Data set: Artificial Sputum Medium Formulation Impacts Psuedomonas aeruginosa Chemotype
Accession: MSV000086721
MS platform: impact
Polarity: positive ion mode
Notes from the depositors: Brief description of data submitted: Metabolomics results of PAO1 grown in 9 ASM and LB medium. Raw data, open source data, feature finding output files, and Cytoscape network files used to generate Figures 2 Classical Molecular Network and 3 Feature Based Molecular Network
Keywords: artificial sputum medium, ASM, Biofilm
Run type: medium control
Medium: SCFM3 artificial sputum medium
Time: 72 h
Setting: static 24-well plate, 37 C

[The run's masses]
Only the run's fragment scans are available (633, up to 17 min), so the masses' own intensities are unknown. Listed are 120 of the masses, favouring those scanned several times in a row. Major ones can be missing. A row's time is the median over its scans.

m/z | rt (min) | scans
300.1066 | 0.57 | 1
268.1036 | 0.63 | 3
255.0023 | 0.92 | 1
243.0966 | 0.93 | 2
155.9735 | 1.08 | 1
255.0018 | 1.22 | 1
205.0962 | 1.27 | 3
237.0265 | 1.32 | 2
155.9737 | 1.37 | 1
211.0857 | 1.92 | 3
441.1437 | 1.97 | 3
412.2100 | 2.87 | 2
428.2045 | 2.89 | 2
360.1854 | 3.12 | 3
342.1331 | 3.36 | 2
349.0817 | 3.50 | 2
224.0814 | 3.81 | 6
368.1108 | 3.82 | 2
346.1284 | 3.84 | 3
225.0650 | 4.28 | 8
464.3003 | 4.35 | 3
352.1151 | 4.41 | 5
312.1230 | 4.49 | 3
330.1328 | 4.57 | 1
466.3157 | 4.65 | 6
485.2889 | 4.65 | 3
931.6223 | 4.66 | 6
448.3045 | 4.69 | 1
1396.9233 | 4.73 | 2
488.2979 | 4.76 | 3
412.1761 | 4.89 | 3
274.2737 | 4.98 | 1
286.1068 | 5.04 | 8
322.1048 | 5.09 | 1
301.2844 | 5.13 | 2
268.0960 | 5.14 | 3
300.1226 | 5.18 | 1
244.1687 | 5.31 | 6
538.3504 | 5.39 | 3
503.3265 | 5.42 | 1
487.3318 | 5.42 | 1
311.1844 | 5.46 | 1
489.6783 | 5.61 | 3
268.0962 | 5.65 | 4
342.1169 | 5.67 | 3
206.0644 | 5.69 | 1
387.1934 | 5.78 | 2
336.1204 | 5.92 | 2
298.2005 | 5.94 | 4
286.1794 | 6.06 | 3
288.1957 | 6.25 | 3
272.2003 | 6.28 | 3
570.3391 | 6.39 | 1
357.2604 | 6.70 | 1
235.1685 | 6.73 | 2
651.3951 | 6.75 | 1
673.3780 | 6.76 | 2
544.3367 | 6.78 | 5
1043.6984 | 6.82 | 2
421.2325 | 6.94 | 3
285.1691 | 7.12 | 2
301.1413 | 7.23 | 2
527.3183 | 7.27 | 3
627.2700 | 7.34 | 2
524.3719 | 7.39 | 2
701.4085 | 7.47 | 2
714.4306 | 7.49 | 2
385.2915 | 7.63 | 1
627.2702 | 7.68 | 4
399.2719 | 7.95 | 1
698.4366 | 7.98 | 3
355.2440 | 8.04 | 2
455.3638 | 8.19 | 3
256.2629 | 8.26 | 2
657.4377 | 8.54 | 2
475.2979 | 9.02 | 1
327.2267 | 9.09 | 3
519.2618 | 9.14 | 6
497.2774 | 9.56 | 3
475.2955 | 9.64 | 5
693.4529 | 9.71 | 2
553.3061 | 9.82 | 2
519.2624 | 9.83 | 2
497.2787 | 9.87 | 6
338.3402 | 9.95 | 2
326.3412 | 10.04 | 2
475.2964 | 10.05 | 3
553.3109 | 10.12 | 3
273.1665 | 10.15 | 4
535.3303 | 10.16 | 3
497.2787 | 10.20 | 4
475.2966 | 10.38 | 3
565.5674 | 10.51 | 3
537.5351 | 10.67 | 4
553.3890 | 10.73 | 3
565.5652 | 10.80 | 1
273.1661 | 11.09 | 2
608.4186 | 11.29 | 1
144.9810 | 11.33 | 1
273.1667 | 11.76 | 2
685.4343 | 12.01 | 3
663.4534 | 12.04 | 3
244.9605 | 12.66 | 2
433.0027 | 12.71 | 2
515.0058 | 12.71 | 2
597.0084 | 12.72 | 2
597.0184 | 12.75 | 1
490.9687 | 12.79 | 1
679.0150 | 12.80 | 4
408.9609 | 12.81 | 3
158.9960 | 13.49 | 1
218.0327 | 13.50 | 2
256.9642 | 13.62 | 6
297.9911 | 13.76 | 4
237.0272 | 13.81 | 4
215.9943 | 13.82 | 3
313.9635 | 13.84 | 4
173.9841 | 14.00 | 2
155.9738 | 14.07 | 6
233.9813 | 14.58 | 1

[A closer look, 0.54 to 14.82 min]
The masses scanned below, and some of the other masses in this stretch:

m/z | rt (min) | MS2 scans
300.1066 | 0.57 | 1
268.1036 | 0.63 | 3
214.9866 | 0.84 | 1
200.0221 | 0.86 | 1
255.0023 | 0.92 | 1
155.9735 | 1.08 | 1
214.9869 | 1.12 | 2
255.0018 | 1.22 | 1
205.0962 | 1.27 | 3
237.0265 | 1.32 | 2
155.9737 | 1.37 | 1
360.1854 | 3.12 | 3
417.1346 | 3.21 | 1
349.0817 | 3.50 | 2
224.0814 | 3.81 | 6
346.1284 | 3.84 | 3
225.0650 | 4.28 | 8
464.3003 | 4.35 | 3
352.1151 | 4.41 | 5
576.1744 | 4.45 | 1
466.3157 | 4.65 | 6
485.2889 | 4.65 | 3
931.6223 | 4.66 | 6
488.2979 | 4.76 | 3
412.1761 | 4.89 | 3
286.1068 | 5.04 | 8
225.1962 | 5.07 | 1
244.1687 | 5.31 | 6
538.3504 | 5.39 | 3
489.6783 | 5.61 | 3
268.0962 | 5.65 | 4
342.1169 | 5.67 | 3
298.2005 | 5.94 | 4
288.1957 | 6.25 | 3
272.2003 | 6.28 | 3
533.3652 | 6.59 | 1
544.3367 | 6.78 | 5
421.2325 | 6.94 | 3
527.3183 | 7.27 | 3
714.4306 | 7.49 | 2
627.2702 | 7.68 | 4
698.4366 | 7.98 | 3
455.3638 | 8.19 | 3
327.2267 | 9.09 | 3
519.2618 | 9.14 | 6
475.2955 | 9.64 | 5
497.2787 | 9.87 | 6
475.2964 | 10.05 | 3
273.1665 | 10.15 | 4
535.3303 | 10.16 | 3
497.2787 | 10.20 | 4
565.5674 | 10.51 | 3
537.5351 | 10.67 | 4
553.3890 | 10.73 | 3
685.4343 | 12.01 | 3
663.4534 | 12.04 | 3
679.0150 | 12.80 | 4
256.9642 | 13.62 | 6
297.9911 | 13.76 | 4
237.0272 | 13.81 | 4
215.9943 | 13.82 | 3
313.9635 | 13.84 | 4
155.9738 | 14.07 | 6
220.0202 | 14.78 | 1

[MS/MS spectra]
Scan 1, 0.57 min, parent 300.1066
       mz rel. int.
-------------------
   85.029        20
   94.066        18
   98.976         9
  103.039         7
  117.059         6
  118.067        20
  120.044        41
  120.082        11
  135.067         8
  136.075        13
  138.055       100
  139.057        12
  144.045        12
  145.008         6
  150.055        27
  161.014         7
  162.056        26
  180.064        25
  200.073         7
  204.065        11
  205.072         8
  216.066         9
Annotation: Tentatively N-(4-carboxyphenyl)hexopyranosylamine, O=C(O)c1ccc(NC2OC(CO)C(O)C(O)C2O)cc1 or a related isomer (C13H17NO7, [M+H]+). (p = 0.64).
Assigned peaks: 85.029 = C4H5O2+; 94.066 = C6H8N+; 103.039 = C4H7O3+; 120.044 = C7H6NO+; 136.075 = C8H10NO+; 138.055 = C7H8NO2+; 144.045 = C9H6NO+; 150.055 = C8H8NO2+; 180.064 = C9H10NO3+; 204.065 = C11H10NO3+
Ranked candidates for C13H17NO7 [M+H]+: N-(4-carboxyphenyl)hexopyranosylamine, O=C(O)c1ccc(NC2OC(CO)C(O)C(O)C2O)cc1 0.11; O=C(O)c1cccc(NC2OC(CO)C(O)C(O)C2O)c1 0.05; none of these 0.84

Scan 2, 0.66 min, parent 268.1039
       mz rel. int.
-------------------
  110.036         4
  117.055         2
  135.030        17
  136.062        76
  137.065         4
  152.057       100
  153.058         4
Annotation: [M+H]+ of C10H13N5O4; probably Adenosine, Nc1ncnc2c1ncn2C1OC(CO)C(O)C1O or a near isomer. (p = 0.83).
Assigned peaks: 135.030 = C5H3N4O+; 136.062 = C5H6N5+; 152.057 = C5H6N5O+
Ranked candidates for C10H13N5O4 [M+H]+: Adenosine, Nc1ncnc2c1ncn2C1OC(CO)C(O)C1O 0.41; none of these 0.59

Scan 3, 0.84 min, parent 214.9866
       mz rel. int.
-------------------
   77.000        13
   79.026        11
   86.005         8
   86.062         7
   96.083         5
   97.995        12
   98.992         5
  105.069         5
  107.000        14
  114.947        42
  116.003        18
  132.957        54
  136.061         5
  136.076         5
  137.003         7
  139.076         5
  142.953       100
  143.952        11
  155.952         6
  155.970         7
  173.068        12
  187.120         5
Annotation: Reads as inorganic or metal-containing ion. This scan alone may not settle the call. (p = 0.78)

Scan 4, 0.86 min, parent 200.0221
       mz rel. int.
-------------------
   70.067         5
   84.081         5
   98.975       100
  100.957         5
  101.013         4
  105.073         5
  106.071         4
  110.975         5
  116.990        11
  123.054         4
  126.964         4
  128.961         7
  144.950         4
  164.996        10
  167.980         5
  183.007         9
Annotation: Reads as inorganic or metal-containing ion. (p = 0.80)

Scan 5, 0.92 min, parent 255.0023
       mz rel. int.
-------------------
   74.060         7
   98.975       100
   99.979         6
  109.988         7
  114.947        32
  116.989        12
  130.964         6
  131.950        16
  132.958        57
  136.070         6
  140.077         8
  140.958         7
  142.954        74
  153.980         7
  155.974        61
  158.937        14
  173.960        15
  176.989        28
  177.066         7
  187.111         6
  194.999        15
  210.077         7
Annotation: Reads as inorganic or metal-containing ion. (p = 0.80)

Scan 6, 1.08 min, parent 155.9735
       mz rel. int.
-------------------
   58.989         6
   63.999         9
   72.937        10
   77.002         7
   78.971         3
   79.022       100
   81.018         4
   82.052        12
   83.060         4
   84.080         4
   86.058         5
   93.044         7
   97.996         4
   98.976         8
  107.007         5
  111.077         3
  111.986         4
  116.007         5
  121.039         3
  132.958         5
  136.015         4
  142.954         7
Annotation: Reads as inorganic or metal-containing ion. This scan alone may not settle the call. (p = 0.73)

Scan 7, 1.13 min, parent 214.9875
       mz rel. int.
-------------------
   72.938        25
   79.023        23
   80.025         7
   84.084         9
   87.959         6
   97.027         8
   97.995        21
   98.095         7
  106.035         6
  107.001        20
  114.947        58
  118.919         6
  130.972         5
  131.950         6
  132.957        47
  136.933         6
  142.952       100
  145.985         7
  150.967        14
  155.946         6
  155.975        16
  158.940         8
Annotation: Reads as inorganic or metal-containing ion. (p = 0.80)

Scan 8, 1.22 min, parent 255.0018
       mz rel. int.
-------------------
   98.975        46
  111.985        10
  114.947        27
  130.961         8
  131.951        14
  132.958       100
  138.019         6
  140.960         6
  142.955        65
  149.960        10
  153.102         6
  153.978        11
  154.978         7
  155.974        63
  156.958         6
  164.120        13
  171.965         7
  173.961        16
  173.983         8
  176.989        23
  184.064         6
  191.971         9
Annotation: Reads as inorganic or metal-containing ion. (p = 0.80)

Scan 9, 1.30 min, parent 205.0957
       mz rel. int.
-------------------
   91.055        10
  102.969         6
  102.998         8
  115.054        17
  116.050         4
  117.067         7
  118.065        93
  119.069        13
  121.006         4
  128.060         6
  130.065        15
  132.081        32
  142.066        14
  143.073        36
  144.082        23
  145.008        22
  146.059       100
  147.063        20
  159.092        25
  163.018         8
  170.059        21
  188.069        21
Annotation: [M+H]+ of C11H12N2O2; best candidate, uncertain: Tryptophan, NC(Cc1c[nH]c2ccccc12)C(=O)O. (p = 0.70). Likely class: Indoles and derivatives.
Assigned peaks: 115.054 = C9H7+ loss of C2H6N2O2; 118.065 = C8H8N+ loss of C3H5NO2; 130.065 = C9H8N+ loss of C2H5NO2; 132.081 = C9H10N+ loss of C2H3NO2; 142.066 = C10H8N+ loss of CH5NO2; 143.073 = C10H9N+•; 146.059 = C9H8NO+ loss of C2H5NO; 159.092 = C10H11N2+ loss of CH2O2; 170.059 = C11H8NO+ loss of H2O + NH3; 188.069 = C11H10NO2+ loss of NH3
Ranked candidates for C11H12N2O2 [M+H]+: Tryptophan, NC(Cc1c[nH]c2ccccc12)C(=O)O 0.70; none of these 0.30

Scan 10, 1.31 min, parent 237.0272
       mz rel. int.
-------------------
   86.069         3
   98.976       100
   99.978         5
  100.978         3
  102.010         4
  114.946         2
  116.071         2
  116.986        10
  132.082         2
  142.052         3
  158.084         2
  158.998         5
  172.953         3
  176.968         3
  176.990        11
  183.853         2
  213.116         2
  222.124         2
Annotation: Reads as inorganic or metal-containing ion. (p = 0.80)

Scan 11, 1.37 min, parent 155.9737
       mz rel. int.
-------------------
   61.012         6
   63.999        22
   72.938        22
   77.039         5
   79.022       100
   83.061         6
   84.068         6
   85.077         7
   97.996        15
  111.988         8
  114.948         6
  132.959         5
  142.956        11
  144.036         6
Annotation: Reads as inorganic or metal-containing ion. This scan alone may not settle the call. (p = 0.72)

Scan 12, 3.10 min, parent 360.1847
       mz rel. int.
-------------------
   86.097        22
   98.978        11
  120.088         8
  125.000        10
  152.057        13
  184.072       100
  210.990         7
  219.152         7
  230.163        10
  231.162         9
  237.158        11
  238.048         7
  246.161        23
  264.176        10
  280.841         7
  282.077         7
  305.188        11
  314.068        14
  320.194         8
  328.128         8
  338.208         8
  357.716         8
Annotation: Not annotated.

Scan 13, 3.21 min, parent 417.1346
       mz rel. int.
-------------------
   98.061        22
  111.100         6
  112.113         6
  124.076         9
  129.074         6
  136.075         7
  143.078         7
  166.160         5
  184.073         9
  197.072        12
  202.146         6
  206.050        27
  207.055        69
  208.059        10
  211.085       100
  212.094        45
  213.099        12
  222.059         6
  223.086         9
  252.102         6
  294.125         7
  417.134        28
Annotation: Unknown.

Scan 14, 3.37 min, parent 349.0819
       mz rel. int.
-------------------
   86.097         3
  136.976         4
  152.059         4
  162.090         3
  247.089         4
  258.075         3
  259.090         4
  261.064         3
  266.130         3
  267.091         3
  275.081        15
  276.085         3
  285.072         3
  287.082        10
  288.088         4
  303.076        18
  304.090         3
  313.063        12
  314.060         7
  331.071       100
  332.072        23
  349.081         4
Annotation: C19H13N2O5+; most likely C19H12N2O5 as [M+H]+. No structure assigned. (p = 0.83).
Assigned peaks: 275.081 = C17H11N2O2+ loss of C2H2O3; 287.082 = C18H11N2O2+ loss of CH2O3; 303.076 = C18H11N2O3+ loss of CH2O2; 331.071 = C19H11N2O4+ loss of H2O; 349.081 = C19H13N2O5+ precursor

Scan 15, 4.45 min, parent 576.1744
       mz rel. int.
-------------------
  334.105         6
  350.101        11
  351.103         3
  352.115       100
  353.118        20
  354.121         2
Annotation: No annotation.

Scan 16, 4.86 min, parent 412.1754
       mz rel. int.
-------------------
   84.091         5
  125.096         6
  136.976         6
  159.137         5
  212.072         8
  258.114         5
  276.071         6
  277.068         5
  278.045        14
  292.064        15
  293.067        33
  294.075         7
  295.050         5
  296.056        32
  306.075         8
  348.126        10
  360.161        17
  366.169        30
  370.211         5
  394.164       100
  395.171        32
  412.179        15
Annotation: Mass differences fit H2O to 394.164, CH2O2 to 366.169. Formula candidates: C21H28ClN3NaO2+ 0.12.

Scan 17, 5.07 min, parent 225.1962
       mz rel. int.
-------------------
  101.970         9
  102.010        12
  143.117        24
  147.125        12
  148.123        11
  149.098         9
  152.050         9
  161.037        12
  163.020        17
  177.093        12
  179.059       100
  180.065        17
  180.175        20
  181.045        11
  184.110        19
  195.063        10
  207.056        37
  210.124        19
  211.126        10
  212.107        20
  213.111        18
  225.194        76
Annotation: Mass differences fit CH3NO to 180.175.

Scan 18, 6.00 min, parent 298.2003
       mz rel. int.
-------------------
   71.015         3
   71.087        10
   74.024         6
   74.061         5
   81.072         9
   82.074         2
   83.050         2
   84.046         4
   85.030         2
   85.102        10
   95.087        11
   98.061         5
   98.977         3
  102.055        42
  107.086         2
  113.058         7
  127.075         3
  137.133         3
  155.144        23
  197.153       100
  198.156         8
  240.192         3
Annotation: [M+H]+ of C16H27NO4; best candidate, uncertain: 3-oxo-C12 homoserine lactone, CCCCCCCCCC(=O)CC(=O)NC1CCOC1=O. This scan alone may not settle the call. (p = 0.53).
Assigned peaks: 74.024 = C2H4NO2+; 74.061 = C3H8NO+; 102.055 = C4H8NO2+; 113.058 = C6H9O2+; 197.153 = C12H21O2+
Ranked candidates for C16H27NO4 [M+H]+: 3-oxo-C12 homoserine lactone, CCCCCCCCCC(=O)CC(=O)NC1CCOC1=O 0.53; none of these 0.47

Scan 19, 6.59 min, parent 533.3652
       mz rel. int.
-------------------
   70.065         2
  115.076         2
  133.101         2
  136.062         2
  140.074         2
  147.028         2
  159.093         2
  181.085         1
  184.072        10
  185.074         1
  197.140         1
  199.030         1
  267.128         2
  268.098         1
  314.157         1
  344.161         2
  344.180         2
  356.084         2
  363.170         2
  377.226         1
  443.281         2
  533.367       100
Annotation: No annotation.

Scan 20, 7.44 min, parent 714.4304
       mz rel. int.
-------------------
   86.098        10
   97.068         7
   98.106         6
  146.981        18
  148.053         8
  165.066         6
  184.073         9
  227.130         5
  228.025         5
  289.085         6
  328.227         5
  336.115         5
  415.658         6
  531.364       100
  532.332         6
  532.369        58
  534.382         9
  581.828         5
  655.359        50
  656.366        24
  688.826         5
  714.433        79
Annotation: Best ion formula, uncertain: C35H66NNaO10P+.
Assigned peaks: 146.981 = C2H5NaO4P+; 228.025 = C3H12NNaO7P+; 289.085 = C19H13O3+; 328.227 = C21H30NO2+; 655.359 = C32H57NaO10P+ loss of C3H9N; 656.366 = C32H58NaO10P+•; 714.433 = C35H66NNaO10P+ precursor

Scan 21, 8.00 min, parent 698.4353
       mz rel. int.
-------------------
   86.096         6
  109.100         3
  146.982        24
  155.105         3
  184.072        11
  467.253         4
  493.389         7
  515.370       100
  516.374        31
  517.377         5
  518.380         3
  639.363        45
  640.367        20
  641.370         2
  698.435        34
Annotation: Best ion formula, uncertain: C35H66NNaO9P+.
Assigned peaks: 86.096 = C5H12N+; 146.982 = C2H5NaO4P+; 467.253 = C23H41NaO6P+; 493.389 = C30H53O5+; 639.363 = C32H57NaO9P+ loss of C3H9N; 698.435 = C35H66NNaO9P+ precursor

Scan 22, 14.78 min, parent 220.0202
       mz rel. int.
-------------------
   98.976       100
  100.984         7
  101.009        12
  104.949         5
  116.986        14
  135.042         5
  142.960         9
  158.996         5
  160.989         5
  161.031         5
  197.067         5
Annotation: Reads as inorganic or metal-containing ion. (p = 0.80)

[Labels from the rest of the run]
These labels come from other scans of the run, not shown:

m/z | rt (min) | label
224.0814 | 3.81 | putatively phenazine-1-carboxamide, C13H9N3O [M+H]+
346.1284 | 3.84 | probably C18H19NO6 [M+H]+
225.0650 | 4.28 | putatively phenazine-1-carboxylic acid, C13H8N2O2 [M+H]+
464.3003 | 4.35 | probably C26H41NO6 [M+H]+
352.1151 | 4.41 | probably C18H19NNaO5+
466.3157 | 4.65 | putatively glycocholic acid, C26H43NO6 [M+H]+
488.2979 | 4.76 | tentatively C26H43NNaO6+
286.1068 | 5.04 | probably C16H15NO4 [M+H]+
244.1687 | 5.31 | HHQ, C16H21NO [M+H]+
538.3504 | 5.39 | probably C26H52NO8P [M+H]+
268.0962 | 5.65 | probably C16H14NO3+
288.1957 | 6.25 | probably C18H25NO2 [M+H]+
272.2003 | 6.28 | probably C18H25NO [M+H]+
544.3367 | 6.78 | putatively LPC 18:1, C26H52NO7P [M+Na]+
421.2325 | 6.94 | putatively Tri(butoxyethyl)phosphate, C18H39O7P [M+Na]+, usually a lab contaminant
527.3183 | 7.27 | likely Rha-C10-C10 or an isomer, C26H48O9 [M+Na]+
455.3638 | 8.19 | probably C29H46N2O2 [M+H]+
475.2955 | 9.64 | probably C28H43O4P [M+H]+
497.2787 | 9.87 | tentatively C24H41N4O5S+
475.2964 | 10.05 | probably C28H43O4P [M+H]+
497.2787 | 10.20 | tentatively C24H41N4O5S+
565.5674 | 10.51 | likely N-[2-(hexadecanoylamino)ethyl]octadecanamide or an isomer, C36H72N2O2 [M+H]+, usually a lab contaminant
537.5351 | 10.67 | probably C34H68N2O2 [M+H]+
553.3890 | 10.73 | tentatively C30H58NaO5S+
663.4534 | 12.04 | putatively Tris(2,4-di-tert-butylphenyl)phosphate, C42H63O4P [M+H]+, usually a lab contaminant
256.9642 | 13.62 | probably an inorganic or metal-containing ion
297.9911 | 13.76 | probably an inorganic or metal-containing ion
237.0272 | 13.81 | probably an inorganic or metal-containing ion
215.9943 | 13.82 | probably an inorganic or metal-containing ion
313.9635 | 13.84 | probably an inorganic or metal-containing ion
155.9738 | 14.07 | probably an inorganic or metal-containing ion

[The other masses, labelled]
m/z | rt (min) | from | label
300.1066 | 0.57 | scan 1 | tentatively N-(4-carboxyphenyl)hexopyranosylamine or an isomer, C13H17NO7 [M+H]+
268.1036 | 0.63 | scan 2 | likely Adenosine or an isomer, C10H13N5O4 [M+H]+
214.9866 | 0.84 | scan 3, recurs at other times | probably an inorganic or metal-containing ion (perhaps background, or a peak's tail)
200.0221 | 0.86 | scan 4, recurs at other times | probably an inorganic or metal-containing ion (perhaps background, or a peak's tail)
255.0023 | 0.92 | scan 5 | probably an inorganic or metal-containing ion
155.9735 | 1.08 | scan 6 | probably an inorganic or metal-containing ion
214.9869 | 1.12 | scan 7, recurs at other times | probably an inorganic or metal-containing ion (perhaps background, or a peak's tail)
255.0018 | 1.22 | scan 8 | probably an inorganic or metal-containing ion
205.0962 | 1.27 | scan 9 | tentatively Tryptophan, C11H12N2O2 [M+H]+
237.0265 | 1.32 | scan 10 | probably an inorganic or metal-containing ion
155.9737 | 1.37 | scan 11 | probably an inorganic or metal-containing ion
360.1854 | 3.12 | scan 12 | unassigned
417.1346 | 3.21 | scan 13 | unassigned
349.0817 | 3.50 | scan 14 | probably C19H12N2O5 [M+H]+
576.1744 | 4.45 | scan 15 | unassigned
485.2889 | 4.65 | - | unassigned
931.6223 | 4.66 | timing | probably [2M+H]+ of the molecule that gives 466.3157 (putatively glycocholic acid)
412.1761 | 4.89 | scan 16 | unassigned
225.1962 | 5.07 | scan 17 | unassigned
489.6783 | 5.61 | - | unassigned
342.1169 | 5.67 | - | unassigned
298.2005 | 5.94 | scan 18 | tentatively 3-oxo-C12 homoserine lactone, C16H27NO4 [M+H]+
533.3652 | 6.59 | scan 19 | unassigned
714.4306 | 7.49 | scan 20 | tentatively C35H66NNaO10P+
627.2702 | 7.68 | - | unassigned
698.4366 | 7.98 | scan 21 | tentatively C35H66NNaO9P+
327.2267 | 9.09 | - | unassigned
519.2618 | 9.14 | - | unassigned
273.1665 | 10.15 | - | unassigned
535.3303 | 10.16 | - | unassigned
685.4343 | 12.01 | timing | probably [M+Na]+ of the molecule that gives 663.4534 (putatively Tris(2,4-di-tert-butylphenyl)phosphate), usually a lab contaminant
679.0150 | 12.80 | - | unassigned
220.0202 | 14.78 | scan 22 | probably an inorganic or metal-containing ion

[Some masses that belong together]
- At 4.65 min, 2 masses probably come from one molecule, putatively glycocholic acid (C26H43NO6): 466.3157 [M+H]+ and 931.6223 [2M+H]+.
- At 12.04 min, 2 masses probably come from one molecule, putatively Tris(2,4-di-tert-butylphenyl)phosphate (C42H63O4P), usually a lab contaminant: 663.4534 [M+H]+ and 685.4343 [M+Na]+.